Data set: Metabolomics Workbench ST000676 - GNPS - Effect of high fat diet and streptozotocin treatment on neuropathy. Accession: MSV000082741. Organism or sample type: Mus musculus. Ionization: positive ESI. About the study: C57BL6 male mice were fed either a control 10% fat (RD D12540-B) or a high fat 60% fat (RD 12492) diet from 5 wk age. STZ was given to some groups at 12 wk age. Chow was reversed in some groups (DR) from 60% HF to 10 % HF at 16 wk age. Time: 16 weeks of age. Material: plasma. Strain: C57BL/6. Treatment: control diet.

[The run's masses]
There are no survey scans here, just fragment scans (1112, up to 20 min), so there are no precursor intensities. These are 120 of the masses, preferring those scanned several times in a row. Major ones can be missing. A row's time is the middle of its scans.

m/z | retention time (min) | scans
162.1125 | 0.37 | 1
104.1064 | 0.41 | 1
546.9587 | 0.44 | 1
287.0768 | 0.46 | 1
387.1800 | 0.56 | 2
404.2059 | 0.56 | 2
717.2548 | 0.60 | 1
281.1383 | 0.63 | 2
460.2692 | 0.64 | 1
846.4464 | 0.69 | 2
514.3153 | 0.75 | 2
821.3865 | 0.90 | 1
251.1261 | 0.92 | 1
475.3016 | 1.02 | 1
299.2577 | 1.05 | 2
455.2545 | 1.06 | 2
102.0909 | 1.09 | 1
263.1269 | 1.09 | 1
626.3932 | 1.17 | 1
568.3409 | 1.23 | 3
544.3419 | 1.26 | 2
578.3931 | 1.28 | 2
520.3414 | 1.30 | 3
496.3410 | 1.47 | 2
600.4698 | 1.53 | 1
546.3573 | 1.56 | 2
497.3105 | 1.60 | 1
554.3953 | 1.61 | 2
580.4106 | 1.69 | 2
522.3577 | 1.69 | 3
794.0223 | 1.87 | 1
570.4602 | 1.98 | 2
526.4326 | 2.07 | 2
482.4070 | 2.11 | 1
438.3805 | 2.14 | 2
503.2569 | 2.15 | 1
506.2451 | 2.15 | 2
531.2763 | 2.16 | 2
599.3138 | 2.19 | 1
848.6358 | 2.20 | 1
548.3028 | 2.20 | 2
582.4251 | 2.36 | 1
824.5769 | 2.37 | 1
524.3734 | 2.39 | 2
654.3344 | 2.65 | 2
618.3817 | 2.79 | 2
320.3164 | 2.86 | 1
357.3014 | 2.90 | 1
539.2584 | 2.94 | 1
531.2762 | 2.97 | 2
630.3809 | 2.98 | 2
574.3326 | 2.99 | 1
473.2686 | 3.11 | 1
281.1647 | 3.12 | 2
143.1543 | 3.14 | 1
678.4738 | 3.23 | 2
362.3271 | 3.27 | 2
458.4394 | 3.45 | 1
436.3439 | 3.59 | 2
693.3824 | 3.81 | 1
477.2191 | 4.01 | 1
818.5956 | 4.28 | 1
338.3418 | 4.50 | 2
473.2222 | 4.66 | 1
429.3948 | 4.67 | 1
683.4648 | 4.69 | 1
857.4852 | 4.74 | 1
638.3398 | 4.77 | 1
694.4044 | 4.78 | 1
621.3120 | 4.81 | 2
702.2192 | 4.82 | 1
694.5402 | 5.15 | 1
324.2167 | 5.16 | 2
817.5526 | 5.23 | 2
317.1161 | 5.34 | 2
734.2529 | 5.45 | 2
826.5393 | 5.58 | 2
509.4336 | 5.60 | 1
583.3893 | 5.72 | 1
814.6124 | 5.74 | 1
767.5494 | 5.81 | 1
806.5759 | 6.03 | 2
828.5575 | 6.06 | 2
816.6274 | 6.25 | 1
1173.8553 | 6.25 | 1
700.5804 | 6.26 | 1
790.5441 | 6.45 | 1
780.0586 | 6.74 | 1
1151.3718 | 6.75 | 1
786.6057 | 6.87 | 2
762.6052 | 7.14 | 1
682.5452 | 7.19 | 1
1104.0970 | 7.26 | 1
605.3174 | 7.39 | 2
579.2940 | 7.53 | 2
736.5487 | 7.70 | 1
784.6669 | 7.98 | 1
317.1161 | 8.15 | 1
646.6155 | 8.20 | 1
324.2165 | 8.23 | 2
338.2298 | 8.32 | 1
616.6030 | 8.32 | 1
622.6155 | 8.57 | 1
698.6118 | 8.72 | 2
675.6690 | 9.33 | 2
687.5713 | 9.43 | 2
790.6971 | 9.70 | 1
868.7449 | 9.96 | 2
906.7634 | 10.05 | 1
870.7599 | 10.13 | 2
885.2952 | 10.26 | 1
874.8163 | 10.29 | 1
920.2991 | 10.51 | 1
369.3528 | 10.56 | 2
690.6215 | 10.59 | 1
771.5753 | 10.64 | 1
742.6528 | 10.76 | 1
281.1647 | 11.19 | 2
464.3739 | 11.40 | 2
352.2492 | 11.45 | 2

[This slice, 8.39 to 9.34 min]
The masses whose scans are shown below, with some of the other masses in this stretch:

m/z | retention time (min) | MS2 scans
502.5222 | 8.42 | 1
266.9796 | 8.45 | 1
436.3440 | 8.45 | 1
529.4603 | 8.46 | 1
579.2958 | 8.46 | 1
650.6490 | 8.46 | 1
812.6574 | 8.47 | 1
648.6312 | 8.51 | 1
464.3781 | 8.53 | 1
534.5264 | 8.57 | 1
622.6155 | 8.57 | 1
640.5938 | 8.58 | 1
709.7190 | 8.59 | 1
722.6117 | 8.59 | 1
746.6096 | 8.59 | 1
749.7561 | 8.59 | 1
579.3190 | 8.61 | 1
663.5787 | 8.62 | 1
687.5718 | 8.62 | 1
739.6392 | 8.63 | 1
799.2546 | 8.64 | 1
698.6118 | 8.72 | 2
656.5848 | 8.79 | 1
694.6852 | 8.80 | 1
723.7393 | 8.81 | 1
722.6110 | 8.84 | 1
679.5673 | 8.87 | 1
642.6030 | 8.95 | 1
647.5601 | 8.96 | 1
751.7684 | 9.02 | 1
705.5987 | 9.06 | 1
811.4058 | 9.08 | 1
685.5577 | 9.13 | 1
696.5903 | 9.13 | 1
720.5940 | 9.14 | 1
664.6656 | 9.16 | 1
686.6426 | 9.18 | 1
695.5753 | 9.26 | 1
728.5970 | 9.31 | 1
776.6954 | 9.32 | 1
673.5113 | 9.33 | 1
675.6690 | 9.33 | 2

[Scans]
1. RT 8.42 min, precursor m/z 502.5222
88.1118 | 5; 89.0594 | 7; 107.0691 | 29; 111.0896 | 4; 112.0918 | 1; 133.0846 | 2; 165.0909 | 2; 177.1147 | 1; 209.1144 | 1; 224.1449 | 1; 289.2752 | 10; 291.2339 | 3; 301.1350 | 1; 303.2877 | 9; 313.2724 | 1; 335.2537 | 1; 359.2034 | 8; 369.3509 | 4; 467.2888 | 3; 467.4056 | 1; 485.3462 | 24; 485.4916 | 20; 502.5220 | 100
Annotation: Best ion formula, uncertain: C31H68NO3+. (p = 0.62).
Chance of each structure for C31H64O3 [M+NH4]+:
  0.11 CCCCCCCCCCCCCCCCCCCCCCCCCCCOCCOCCO (in silico)
  0.04 CCCCCCCCCCCCCCOCCOCCOCCCCCCCCCCCCC (in silico)
  0.85 not listed

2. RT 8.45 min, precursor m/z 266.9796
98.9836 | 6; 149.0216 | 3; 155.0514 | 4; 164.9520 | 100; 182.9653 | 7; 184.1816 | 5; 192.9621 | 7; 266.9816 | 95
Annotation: Reads as inorganic or metal-containing ion. (p = 0.80)

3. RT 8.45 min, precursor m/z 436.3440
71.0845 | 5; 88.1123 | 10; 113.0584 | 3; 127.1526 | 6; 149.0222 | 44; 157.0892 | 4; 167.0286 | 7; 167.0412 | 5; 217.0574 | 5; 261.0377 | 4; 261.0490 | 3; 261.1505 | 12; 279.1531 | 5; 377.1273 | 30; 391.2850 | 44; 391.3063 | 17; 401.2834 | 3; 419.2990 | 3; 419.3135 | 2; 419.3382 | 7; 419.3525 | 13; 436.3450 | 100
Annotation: Best ion formula, uncertain: C26H46NO4+. This spectrum alone may not be enough to confirm it. (p = 0.62)

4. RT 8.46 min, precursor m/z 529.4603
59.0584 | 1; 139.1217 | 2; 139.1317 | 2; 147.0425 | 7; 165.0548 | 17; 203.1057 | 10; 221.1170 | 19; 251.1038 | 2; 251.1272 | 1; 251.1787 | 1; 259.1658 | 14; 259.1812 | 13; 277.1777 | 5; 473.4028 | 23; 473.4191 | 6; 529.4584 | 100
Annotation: The ion is C35H61O3+. (p = 1.00)

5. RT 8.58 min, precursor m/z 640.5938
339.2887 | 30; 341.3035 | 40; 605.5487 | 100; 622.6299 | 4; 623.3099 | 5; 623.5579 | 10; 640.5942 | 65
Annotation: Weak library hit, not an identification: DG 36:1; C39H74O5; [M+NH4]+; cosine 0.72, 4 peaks. Ranked ion formulas (unconfirmed): C39H78NO5+ 0.34. Precursor loses H2O + NH3 to 605.5487.

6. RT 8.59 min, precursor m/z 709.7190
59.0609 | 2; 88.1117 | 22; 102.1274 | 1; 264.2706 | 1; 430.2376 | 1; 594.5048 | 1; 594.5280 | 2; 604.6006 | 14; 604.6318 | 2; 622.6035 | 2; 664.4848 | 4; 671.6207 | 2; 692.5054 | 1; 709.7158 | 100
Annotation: Ranked ion formulas (unconfirmed): C45H93N2O3+ 0.13. Fragments with one fitting formula: 88.1117 C5H14N+, 59.0609 C2H7N2+.

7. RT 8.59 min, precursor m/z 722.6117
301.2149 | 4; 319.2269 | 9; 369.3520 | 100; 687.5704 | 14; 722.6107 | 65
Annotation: Lipid CE 20:4;O2 (C47H76O4, [M+NH4]+); chains and positions are not fixed. (p = 0.93)

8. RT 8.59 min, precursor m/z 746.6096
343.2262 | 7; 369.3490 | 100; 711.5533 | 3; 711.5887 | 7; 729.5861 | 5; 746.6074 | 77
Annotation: Probably CE 22:6;O2, C49H76O4, as [M+NH4]+. (p = 0.79)

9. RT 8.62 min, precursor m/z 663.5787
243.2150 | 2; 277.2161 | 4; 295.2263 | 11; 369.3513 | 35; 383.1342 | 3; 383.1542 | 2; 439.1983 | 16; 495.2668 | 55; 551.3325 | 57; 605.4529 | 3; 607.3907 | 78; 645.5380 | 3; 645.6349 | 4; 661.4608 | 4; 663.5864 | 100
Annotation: C45H75O3+; most likely C45H74O3 as [M+H]+. No structure assigned.

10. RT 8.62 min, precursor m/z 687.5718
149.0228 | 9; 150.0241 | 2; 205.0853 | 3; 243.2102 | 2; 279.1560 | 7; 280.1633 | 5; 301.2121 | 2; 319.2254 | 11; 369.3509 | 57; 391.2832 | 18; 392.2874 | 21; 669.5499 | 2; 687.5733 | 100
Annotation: Comes out with scan 7, and the two masses fit one molecule, C47H76O4, as [M+NH4]+ there and [M+H-H2O]+ here. The ion is then C47H75O3+.

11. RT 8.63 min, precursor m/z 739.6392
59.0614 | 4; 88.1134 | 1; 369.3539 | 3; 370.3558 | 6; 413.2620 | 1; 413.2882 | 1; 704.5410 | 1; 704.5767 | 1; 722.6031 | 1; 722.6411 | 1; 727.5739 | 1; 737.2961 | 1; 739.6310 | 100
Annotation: The ion is C47H83N2O4+. This ion alone may not settle the call. (p = 0.91)

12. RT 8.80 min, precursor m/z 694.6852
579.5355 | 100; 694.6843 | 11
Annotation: Reads as inorganic or metal-containing ion. (p = 0.80)

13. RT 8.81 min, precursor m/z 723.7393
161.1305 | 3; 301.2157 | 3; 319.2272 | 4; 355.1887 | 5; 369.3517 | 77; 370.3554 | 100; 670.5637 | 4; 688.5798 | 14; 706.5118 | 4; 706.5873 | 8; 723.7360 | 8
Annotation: Ranked ion formulas (unconfirmed): C51H95O+ 0.68; C46H95N2O3+ 0.13. If right, neutral C51H94O, [M+H]+.

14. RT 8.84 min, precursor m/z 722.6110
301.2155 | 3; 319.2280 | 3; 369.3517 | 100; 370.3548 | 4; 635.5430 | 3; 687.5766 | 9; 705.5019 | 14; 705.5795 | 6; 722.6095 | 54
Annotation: Probably CE 20:4;O2, C47H76O4, as [M+NH4]+. (p = 0.87)

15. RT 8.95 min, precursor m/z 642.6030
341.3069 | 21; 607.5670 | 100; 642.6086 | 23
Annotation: The ion is C39H80NO5+. (p = 1.00) Likely class: Glycerolipids.

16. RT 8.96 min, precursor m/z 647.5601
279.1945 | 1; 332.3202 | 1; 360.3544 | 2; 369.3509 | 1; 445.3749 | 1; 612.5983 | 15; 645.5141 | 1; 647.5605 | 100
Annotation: Best ion formula, uncertain: C39H76NaO5+.

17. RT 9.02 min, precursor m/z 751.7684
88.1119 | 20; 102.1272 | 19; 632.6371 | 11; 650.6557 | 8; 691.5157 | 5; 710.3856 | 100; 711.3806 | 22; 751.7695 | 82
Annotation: Fragments with one fitting formula: 102.1272 C6H16N+, 88.1119 C5H14N+.

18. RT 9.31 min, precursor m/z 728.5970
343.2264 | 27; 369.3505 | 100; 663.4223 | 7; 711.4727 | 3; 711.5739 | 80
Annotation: The ion is C47H79NNaO3+. This ion alone may not settle the call. (p = 0.98)

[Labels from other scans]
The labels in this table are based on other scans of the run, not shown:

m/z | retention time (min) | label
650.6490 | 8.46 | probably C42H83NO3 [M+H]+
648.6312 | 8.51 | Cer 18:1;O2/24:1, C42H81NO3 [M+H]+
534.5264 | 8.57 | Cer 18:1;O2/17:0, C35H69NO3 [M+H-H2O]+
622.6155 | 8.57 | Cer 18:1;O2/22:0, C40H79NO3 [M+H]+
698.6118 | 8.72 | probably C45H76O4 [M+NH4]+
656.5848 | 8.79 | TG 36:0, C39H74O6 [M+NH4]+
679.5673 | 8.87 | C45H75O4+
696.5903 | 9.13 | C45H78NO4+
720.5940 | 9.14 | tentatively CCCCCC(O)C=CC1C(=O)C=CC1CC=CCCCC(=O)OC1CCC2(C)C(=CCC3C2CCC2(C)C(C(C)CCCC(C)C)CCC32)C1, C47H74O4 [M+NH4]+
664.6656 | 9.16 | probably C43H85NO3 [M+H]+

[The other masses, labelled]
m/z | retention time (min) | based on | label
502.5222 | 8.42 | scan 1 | tentatively C31H68NO3+
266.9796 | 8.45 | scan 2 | probably an inorganic or metal-containing ion
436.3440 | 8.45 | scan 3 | tentatively C26H46NO4+
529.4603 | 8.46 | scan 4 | C35H61O3+
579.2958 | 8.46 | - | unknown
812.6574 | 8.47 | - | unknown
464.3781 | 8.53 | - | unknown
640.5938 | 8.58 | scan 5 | unknown
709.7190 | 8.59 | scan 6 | unknown
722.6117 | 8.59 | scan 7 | CE 20:4;O2, C47H76O4 [M+NH4]+
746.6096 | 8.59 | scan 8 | likely CE 22:6;O2, C49H76O4 [M+NH4]+
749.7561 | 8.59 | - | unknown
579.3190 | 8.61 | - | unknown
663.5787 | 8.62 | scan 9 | probably C45H74O3 [M+H]+
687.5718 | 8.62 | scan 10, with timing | probably [M+H-H2O]+ of the molecule that gives 722.6117 (CE 20:4;O2)
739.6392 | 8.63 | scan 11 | probably C47H83N2O4+
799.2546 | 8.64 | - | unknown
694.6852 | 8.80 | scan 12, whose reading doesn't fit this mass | unknown
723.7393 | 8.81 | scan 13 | unknown
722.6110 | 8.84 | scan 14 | likely CE 20:4;O2, C47H76O4 [M+NH4]+
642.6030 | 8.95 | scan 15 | C39H80NO5+
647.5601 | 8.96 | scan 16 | tentatively C39H76NaO5+
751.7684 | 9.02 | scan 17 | unknown
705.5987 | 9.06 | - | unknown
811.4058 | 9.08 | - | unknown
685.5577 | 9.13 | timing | probably [M+H-H2O]+ of the molecule that gives 720.5940 (C47H74O4)
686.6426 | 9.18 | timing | probably [M+Na]+ of the molecule that gives 664.6656 (C43H85NO3)
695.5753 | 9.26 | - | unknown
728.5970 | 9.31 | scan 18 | probably C47H79NNaO3+
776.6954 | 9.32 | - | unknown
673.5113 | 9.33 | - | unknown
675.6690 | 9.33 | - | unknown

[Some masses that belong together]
- At 8.59 min, 2 masses probably come from one molecule, CE 20:4;O2 (C47H76O4): 722.6117 [M+NH4]+ and 687.5718 [M+H-H2O]+.
- At 9.14 min, 2 masses probably come from one molecule, tentatively CCCCCC(O)C=CC1C(=O)C=CC1CC=CCCCC(=O)OC1CCC2(C)C(=CCC3C2CCC2(C)C(C(C)CCCC(C)C)CCC32)C1 (C47H74O4): 720.5940 [M+NH4]+ and 685.5577 [M+H-H2O]+.
- At 9.16 min, 2 masses probably come from one molecule, C43H85NO3: 664.6656 [M+H]+ and 686.6426 [M+Na]+.